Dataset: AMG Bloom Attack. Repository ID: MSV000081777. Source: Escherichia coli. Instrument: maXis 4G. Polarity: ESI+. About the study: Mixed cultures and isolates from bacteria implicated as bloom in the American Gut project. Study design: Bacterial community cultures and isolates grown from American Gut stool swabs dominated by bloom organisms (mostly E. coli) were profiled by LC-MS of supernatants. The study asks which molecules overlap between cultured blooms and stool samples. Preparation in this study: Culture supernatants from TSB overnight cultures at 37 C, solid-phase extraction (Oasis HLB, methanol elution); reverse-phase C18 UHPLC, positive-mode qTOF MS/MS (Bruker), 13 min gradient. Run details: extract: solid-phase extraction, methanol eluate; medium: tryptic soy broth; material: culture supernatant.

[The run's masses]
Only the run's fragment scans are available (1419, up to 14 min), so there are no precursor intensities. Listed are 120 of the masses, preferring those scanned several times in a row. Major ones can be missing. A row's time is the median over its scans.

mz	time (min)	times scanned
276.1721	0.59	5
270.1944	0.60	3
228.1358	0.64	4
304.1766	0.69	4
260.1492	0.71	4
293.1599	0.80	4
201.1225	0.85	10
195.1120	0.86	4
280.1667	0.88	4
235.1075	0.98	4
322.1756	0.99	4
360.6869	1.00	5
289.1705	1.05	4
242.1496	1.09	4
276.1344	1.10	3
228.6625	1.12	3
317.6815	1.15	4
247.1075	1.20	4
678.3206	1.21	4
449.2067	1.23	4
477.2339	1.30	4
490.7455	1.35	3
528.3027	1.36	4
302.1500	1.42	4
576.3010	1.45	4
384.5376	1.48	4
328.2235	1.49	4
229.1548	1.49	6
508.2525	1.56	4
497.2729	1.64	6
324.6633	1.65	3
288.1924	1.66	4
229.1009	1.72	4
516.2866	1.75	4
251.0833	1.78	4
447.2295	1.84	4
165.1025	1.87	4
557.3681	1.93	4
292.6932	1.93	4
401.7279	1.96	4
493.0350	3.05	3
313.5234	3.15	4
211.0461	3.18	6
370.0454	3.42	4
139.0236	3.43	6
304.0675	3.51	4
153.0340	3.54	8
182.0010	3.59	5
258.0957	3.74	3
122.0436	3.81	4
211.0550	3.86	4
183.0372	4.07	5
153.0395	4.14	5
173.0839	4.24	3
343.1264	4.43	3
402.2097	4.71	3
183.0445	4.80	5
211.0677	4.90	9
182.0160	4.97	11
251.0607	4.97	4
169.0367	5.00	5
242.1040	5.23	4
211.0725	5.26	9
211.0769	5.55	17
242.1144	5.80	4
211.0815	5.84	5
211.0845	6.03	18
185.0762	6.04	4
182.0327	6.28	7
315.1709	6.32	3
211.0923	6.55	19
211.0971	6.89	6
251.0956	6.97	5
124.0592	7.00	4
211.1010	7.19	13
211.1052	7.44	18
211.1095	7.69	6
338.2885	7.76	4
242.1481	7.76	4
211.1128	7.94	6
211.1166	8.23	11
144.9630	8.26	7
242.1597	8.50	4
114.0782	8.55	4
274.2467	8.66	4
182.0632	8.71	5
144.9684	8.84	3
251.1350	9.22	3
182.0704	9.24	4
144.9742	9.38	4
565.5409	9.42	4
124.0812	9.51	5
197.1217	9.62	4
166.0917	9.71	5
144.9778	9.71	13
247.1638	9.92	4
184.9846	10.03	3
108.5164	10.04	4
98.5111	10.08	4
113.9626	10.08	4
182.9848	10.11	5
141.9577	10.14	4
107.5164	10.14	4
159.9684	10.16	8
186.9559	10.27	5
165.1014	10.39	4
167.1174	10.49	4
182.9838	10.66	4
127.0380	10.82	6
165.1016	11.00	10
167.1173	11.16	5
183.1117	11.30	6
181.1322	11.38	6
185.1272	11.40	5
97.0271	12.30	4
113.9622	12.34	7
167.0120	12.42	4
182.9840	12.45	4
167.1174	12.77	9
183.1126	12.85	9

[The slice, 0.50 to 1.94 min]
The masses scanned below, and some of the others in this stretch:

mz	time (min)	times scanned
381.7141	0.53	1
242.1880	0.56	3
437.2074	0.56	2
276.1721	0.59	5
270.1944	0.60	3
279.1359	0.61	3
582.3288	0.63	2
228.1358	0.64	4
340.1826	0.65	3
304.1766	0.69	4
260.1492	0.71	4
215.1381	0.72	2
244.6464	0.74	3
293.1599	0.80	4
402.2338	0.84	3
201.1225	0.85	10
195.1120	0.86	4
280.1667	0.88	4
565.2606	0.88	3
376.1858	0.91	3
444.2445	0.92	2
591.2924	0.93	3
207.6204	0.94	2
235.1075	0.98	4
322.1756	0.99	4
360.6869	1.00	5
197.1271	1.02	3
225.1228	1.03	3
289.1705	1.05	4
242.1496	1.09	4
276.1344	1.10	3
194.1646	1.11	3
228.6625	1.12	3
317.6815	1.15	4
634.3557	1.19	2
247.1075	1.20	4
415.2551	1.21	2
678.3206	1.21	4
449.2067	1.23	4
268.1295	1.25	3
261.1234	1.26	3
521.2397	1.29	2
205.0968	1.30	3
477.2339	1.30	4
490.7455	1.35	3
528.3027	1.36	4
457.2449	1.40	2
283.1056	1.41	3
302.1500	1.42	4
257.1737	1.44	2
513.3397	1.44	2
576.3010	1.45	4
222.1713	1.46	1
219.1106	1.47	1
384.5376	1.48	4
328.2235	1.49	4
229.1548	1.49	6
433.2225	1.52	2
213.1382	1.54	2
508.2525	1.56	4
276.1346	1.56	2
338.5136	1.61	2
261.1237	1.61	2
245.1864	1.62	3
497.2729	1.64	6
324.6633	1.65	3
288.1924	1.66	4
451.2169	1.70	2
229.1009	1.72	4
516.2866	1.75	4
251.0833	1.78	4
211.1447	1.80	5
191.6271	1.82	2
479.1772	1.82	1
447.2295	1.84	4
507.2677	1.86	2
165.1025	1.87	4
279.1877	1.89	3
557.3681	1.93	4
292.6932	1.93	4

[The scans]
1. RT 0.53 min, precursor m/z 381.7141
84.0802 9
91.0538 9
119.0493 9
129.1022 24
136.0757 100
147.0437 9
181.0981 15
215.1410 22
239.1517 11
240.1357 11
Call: By mass alone: 84.0802 C5H10N+. No confident formula. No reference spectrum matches.

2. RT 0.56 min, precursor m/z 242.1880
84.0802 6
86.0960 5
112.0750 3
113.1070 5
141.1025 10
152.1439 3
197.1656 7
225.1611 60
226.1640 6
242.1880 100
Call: Ion C12H24N3O2+, likely [M+H]+ of C12H23N3O2; structure open.
Peak formulas, by exact mass:
  242.1880 precursor
  225.1611 C12H21N2O2+
  197.1656 C11H21N2O+
  152.1439 C10H18N+
  141.1025 C7H13N2O+
  113.1070 C6H13N2+
  112.0750 C6H10NO+
  86.0960 C5H12N+
  84.0802 C5H10N+
Possible structures for C12H23N3O2 [M+H]+ (probability):
  3-(4-aminobutyl)-6-(2-methylpropyl)piperazine-2,5-dione, CC(C)CC1NC(=O)C(CCCCN)NC1=O: 0.40
  3-(4-aminobutyl)-6-[(2S)-butan-2-yl]piperazine-2,5-dione, CCC(C)C1NC(=O)C(CCCCN)NC1=O (in silico): 0.10
  none of these: 0.50

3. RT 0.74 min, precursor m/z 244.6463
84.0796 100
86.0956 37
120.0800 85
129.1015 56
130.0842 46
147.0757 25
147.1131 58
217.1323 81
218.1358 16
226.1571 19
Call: No confident formula. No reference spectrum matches.

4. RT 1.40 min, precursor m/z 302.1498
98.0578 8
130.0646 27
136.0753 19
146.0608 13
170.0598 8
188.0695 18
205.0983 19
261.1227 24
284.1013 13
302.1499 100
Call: Best ion formula, uncertain: C16H20N3O3+. A better scan would help confirm this.
Peak formulas, by exact mass:
  302.1499 precursor
  261.1227 C14H17N2O3+
  205.0983 C11H13N2O2+
  188.0695 C11H10NO2+
  170.0598 C11H8NO+
  146.0608 C9H8NO+
  136.0753 C8H10NO+
  130.0646 C9H8N+

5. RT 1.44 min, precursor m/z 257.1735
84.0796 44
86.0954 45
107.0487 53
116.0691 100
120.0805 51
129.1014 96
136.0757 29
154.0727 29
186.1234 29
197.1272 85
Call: By mass alone: 86.0954 C5H12N+, 84.0796 C5H10N+. Commonly read as 86.0954 (leucine or isoleucine immonium), 84.0796 (lysine or pipecolate immonium), though other structures fit. No confident formula. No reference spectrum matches.

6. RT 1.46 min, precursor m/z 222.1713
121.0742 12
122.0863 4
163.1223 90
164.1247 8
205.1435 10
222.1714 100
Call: Ion C11H20N5+, likely [M+H]+ of C11H19N5; structure open. A better scan would help confirm this.
Peak formulas, by exact mass:
  222.1714 precursor
  205.1435 C11H17N4+
  163.1223 C10H15N2+
  121.0742 C7H9N2+

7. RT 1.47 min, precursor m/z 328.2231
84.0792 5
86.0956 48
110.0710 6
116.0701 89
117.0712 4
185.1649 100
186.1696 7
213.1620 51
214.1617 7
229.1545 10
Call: Ion C16H30N3O4+, likely [M+H]+ of C16H29N3O4; structure open.
Peak formulas, by exact mass:
  229.1545 C11H21N2O3+
  185.1649 C10H21N2O+
  116.0701 C5H10NO2+
  110.0710 C5H8N3+
  86.0956 C5H12N+
  84.0792 C5H10N+
Possible structures for C16H29N3O4 [M+H]+ (probability):
  Val-Leu-Pro, CC(C)CC(NC(=O)C(N)C(C)C)C(=O)N1CCCC1C(=O)O: 0.29
  Val-Ile-Pro, CCC(C)C(NC(=O)C(N)C(C)C)C(=O)N1CCCC1C(=O)O: 0.14
  Ile-Val-Pro, CCC(C)C(N)C(=O)NC(C(=O)N1CCCC1C(=O)O)C(C)C: 0.06
  Leu-Val-Pro, CC(C)CC(N)C(=O)NC(C(=O)N1CCCC1C(=O)O)C(C)C: 0.05
  none of these: 0.46

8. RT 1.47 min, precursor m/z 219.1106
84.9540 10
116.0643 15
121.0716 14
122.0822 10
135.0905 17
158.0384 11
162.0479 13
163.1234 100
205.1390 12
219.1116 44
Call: Best ion formula, uncertain: C12H15N2O2+. A better scan would help confirm this.
Peak formulas, by exact mass:
  219.1116 precursor
  163.1234 C10H15N2+
  135.0905 C8H11N2+

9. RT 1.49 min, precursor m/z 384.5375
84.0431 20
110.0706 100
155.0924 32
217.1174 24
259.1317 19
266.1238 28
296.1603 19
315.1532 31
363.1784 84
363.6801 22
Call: No confident formula. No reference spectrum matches.

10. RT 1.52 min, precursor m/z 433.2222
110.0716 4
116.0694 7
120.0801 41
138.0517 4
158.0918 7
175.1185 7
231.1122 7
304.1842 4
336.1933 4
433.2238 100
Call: By mass alone: 116.0694 C5H10NO2+. No confident formula. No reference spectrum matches.

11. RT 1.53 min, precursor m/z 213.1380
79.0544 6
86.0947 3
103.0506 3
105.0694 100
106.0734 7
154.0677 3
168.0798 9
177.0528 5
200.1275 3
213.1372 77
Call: Ion C14H17N2+, likely [M+H]+ of C14H16N2; structure open. A better scan would help confirm this.
Peak formulas, by exact mass:
  213.1372 precursor
  168.0798 C12H10N+
  105.0694 C8H9+
  79.0544 C6H7+

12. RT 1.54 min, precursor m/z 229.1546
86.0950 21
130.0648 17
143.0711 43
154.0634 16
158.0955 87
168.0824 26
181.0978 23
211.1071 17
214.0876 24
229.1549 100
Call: Best ion formula, uncertain: C11H21N2O3+. A better scan would help confirm this.
Peak formulas, by exact mass:
  229.1549 precursor
  181.0978 C9H13N2O2+
  158.0955 C11H12N+
  143.0711 C7H11O3+
  130.0648 C9H8N+
  86.0950 C5H12N+

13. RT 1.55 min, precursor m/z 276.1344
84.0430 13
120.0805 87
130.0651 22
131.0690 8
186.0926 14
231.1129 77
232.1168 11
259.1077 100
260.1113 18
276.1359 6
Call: [M+H]+ of C14H17N3O3; probably Cyclo(S-Phe-S-Gln), NC(=O)CCC1NC(=O)C(Cc2ccccc2)NC1=O or a near isomer. Class: Carboxylic acids and derivatives.
Peak formulas, by exact mass:
  276.1359 precursor
  259.1077 C14H15N2O3+
  231.1129 C13H15N2O2+
  186.0926 C12H12NO+
  130.0651 C9H8N+
  120.0805 C8H10N+
  84.0430 C4H6NO+

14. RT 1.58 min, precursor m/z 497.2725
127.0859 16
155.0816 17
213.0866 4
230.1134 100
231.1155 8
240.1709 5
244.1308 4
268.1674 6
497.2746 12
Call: Tentatively CCC(C)C(NC(=O)C1CCCN1C(=O)CN)C(=O)N1CCCC1C(=O)NC(CC(N)=O)C(=O)O or a related isomer (C22H36N6O7, [M+H]+).
Peak formulas, by exact mass:
  497.2746 precursor
  240.1709 C12H22N3O2+
  230.1134 C9H16N3O4+
  155.0816 C7H11N2O2+
  127.0859 C6H11N2O+

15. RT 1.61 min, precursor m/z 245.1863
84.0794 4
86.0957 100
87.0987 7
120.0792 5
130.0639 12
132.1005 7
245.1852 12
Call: [M+H]+ of C12H24N2O3; probably H-Ile-Leu-OH, CCC(C)C(N)C(=O)NC(CC(C)C)C(=O)O or a near isomer.
Peak formulas, by exact mass:
  245.1852 precursor
  132.1005 C6H14NO2+
  130.0639 C9H8N+
  120.0792 C8H10N+
  86.0957 C5H12N+

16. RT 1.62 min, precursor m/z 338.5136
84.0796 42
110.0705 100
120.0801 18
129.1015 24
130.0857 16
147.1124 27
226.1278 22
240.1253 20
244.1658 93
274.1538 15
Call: By mass alone: 84.0796 C5H10N+. Commonly read as 84.0796 (lysine or pipecolate immonium), though other structures fit. No confident formula. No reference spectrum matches.

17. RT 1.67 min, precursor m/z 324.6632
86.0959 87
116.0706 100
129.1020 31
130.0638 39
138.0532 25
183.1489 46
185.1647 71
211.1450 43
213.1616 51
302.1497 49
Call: By mass alone: 116.0706 C5H10NO2+, 86.0959 C5H12N+. Commonly read as 86.0959 (leucine or isoleucine immonium), though other structures fit. No confident formula. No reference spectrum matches.

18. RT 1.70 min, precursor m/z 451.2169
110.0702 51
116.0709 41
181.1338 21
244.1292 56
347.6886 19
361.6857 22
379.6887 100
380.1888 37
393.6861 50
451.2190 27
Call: Best ion formula, uncertain: C21H31N4O7+. This spectrum alone may not be enough to confirm it. Some main peaks are unassigned, so the spectrum may be mixed.

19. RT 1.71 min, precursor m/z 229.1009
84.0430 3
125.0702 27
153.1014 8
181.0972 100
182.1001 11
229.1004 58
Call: Tentatively cyclo(methionylpropyl), CSCCC1NC(=O)C2CCCN2C1=O or a related isomer (C10H16N2O2S, [M+H]+).
Peak formulas, by exact mass:
  229.1004 precursor
  181.0972 C9H13N2O2+
  153.1014 C8H13N2O+
  125.0702 C6H9N2O+

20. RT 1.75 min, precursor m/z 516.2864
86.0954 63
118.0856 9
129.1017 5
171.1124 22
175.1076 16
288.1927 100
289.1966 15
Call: By mass alone: 118.0856 C5H12NO2+, 86.0954 C5H12N+. Commonly read as 86.0954 (leucine or isoleucine immonium), though other structures fit. Candidate ion formulas, none certain: C31H38N3O4+, score 0.09. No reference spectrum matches.

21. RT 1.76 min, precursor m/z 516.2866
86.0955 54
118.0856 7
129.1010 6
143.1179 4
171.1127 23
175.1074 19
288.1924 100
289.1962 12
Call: By mass alone: 118.0856 C5H12NO2+, 86.0955 C5H12N+. Commonly read as 86.0955 (leucine or isoleucine immonium), though other structures fit. No confident formula. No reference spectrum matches.

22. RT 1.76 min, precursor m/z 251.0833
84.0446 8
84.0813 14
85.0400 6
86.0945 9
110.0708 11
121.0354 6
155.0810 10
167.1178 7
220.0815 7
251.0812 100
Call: Appears at about the same time as scan 19, and the two masses fit one molecule, C10H16N2O2S, as [M+H]+ there and [M+Na]+ here. So this ion is probably C10H16N2NaO2S+.
Peak formulas, by exact mass:
  251.0812 precursor
  167.1178 C9H15N2O+
  155.0810 C7H11N2O2+
  121.0354 C4H6N2NaO+
  86.0945 C5H12N+
  85.0400 C3H5N2O+
  84.0813 C5H10N+
  84.0446 C4H6NO+

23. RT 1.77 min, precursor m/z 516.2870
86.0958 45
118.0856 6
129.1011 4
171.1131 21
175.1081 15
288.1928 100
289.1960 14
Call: By mass alone: 118.0856 C5H12NO2+, 86.0958 C5H12N+. Commonly read as 86.0958 (leucine or isoleucine immonium), though other structures fit. No confident formula. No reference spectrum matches.

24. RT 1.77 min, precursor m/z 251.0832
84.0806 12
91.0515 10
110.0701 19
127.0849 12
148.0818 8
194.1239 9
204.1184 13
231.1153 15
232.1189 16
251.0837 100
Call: Appears at about the same time as scan 19, and together they fit one molecule, C10H16N2O2S, as [M+H]+ there and [M+Na]+ here. The ion is then C10H16N2NaO2S+.

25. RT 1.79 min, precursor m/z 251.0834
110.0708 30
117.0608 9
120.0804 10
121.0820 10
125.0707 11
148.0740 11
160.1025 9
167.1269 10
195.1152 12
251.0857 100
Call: Appears at about the same time as scan 19, and the two masses fit one molecule, C10H16N2O2S, as [M+H]+ there and [M+Na]+ here. From this scan alone: No confident formula. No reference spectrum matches.

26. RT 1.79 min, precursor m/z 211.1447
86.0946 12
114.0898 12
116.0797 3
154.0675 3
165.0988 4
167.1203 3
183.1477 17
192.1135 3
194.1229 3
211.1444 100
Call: Tentatively Cyclo(proline-leucine), CC(C)CC1NC(=O)C2CCCN2C1=O or a related isomer (C11H18N2O2, [M+H]+). Class: Carboxylic acids and derivatives.
Peak formulas, by exact mass:
  211.1444 precursor
  183.1477 C10H19N2O+
  114.0898 C6H12NO+
  86.0946 C5H12N+

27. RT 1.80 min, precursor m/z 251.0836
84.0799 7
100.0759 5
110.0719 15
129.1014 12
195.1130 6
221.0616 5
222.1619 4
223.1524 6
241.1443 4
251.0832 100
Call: Appears at about the same time as scan 19, and together they fit one molecule, C10H16N2O2S, as [M+H]+ there and [M+Na]+ here. That would make the ion C10H16N2NaO2S+.
Peak formulas, by exact mass:
  251.0832 precursor
  195.1130 C10H15N2O2+
  129.1014 C6H13N2O+
  100.0759 C5H10NO+
  84.0799 C5H10N+

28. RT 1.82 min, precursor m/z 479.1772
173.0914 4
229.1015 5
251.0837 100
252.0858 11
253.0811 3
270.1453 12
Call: Tentatively cyclo(methionylpropyl), CSCCC1NC(=O)C2CCCN2C1=O or a related isomer (C10H16N2O2S, [2M+Na]+). This ion alone may not settle the call.

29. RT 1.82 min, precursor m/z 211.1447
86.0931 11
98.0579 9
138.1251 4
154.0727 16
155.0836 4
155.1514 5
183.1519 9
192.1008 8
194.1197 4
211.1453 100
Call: Tentatively Cyclo(proline-leucine), CC(C)CC1NC(=O)C2CCCN2C1=O or a related isomer (C11H18N2O2, [M+H]+).

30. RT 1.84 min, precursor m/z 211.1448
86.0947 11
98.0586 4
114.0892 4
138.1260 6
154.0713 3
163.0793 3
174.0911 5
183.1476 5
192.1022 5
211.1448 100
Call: Best ion formula, uncertain: C11H19N2O2+.

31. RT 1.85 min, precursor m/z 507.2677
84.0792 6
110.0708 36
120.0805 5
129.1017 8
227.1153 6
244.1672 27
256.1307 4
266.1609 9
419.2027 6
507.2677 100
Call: By mass alone: 84.0792 C5H10N+. Commonly read as 84.0792 (lysine or pipecolate immonium), though other structures fit. Candidate ion formulas, none certain: C26H39N2O8+, score 0.11; C21H39N4O10+, score 0.09. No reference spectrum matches.

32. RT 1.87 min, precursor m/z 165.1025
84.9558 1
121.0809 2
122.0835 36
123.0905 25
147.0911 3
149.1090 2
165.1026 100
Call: Ion C9H13N2O+, likely [M+H]+ of C9H12N2O; structure open. Class: Diazines. A better scan would help confirm this.
Peak formulas, by exact mass:
  165.1026 precursor
  147.0911 C9H11N2+
  123.0905 C7H11N2+

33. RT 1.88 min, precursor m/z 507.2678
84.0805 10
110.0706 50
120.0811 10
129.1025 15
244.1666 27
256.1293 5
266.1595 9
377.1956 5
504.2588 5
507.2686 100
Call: By mass alone: 120.0811 C8H10N+, 84.0805 C5H10N+. Commonly read as 120.0811 (phenylalanine immonium), 84.0805 (lysine or pipecolate immonium), though other structures fit. No confident formula. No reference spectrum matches.

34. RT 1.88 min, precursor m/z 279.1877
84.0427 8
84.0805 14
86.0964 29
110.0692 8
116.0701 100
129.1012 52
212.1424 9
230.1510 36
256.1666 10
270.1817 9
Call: By mass alone: 86.0964 C5H12N+, 84.0805 C5H10N+. Commonly read as 86.0964 (leucine or isoleucine immonium), though other structures fit. No confident formula. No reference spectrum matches.

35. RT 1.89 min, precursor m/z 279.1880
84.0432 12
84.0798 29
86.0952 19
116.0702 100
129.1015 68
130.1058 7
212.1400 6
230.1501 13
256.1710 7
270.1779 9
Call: By mass alone: 86.0952 C5H12N+, 84.0798 C5H10N+. Commonly read as 86.0952 (leucine or isoleucine immonium), 84.0798 (lysine or pipecolate immonium), though other structures fit. No confident formula. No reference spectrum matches.

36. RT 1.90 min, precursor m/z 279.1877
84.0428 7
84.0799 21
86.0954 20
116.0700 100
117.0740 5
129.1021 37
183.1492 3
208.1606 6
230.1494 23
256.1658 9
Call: By mass alone: 86.0954 C5H12N+, 84.0799 C5H10N+. Commonly read as 86.0954 (leucine or isoleucine immonium), 84.0799 (lysine or pipecolate immonium), though other structures fit. No confident formula. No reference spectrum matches.

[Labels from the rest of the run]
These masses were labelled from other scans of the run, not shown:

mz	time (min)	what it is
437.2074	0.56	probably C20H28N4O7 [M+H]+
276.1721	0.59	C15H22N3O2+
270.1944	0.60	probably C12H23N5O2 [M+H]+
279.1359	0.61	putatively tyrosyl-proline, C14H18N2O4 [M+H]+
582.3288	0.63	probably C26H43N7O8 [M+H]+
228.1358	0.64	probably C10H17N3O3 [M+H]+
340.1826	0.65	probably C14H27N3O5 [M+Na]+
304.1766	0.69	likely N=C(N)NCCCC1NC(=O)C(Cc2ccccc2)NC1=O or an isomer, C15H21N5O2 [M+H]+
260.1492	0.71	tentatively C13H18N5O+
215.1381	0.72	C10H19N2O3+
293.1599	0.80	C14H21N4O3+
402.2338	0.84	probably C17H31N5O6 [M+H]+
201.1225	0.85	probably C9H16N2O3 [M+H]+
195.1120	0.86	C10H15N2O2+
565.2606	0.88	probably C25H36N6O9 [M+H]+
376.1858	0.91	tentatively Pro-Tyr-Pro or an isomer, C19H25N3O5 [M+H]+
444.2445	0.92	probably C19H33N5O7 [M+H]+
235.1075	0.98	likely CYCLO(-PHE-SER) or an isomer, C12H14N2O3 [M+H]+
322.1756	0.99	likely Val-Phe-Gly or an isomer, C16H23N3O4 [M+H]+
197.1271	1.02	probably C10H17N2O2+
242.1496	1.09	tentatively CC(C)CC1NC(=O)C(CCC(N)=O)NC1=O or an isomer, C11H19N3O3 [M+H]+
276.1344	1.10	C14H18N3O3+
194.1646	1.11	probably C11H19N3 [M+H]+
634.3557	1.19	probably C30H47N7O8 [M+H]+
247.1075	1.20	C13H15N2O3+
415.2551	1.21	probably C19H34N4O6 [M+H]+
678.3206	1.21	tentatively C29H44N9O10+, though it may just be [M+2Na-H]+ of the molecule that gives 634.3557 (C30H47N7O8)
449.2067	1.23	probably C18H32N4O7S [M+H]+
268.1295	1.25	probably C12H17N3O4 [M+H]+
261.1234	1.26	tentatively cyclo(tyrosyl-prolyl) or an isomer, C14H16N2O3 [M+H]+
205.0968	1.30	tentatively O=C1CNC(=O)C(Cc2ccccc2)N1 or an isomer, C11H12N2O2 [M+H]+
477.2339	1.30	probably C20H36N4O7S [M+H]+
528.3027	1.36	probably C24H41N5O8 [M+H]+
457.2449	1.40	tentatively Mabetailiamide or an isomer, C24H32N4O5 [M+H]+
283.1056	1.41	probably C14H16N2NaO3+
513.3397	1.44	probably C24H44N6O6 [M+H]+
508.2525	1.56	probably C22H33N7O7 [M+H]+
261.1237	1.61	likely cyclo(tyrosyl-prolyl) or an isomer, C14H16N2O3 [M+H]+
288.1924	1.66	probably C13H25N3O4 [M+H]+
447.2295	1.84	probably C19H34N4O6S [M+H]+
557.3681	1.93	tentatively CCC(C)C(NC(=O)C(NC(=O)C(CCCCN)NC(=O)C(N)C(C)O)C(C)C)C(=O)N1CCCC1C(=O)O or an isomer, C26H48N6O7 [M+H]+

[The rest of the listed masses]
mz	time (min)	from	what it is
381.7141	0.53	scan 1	unassigned
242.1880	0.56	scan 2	probably C12H23N3O2 [M+H]+
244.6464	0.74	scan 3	unassigned
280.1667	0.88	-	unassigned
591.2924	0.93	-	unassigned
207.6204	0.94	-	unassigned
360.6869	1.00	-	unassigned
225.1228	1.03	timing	probably [M+H-NH3]+ of the molecule that gives 242.1496 (tentatively CC(C)CC1NC(=O)C(CCC(N)=O)NC1=O or an isomer)
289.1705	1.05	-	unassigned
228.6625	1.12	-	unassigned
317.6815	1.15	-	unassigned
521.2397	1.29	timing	probably [2M+H]+ of the molecule that gives 261.1234 (tentatively cyclo(tyrosyl-prolyl) or an isomer)
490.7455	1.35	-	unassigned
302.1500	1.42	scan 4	tentatively C16H20N3O3+
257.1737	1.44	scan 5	unassigned
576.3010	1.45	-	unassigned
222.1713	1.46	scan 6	probably C11H19N5 [M+H]+
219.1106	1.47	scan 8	tentatively C12H15N2O2+
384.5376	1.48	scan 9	unassigned
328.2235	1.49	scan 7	probably C16H29N3O4 [M+H]+
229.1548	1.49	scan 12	tentatively C11H21N2O3+
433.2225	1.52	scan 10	unassigned
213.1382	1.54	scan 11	probably C14H16N2 [M+H]+
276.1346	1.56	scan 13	likely Cyclo(S-Phe-S-Gln) or an isomer, C14H17N3O3 [M+H]+
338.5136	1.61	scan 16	unassigned
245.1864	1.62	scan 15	likely H-Ile-Leu-OH or an isomer, C12H24N2O3 [M+H]+
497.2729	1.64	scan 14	tentatively CCC(C)C(NC(=O)C1CCCN1C(=O)CN)C(=O)N1CCCC1C(=O)NC(CC(N)=O)C(=O)O or an isomer, C22H36N6O7 [M+H]+
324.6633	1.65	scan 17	unassigned
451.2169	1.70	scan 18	tentatively C21H31N4O7+ (the spectrum may be mixed)
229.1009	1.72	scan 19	tentatively cyclo(methionylpropyl) or an isomer, C10H16N2O2S [M+H]+
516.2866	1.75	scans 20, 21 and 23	unassigned
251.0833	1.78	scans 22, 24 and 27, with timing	probably [M+Na]+ of the molecule that gives 229.1009 (tentatively cyclo(methionylpropyl) or an isomer)
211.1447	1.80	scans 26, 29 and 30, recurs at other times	tentatively Cyclo(proline-leucine) or an isomer, C11H18N2O2 [M+H]+ (perhaps background, or a peak's tail)
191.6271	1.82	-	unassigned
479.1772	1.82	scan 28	tentatively cyclo(methionylpropyl) or an isomer, C10H16N2O2S [2M+Na]+
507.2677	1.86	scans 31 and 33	unassigned
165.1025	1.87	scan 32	probably C9H12N2O [M+H]+
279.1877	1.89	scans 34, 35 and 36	unassigned
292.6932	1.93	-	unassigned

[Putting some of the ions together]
- At 1.09 min, 2 masses probably come from one molecule, tentatively CC(C)CC1NC(=O)C(CCC(N)=O)NC1=O or an isomer (C11H19N3O3): 242.1496 [M+H]+ and 225.1228 [M+H-NH3]+.
- At 1.26 min, 2 masses probably come from one molecule, tentatively cyclo(tyrosyl-prolyl) or an isomer (C14H16N2O3): 261.1234 [M+H]+ and 521.2397 [2M+H]+.
- At 1.72 min, 2 masses probably come from one molecule, tentatively cyclo(methionylpropyl) or an isomer (C10H16N2O2S): 229.1009 [M+H]+ and 251.0833 [M+Na]+.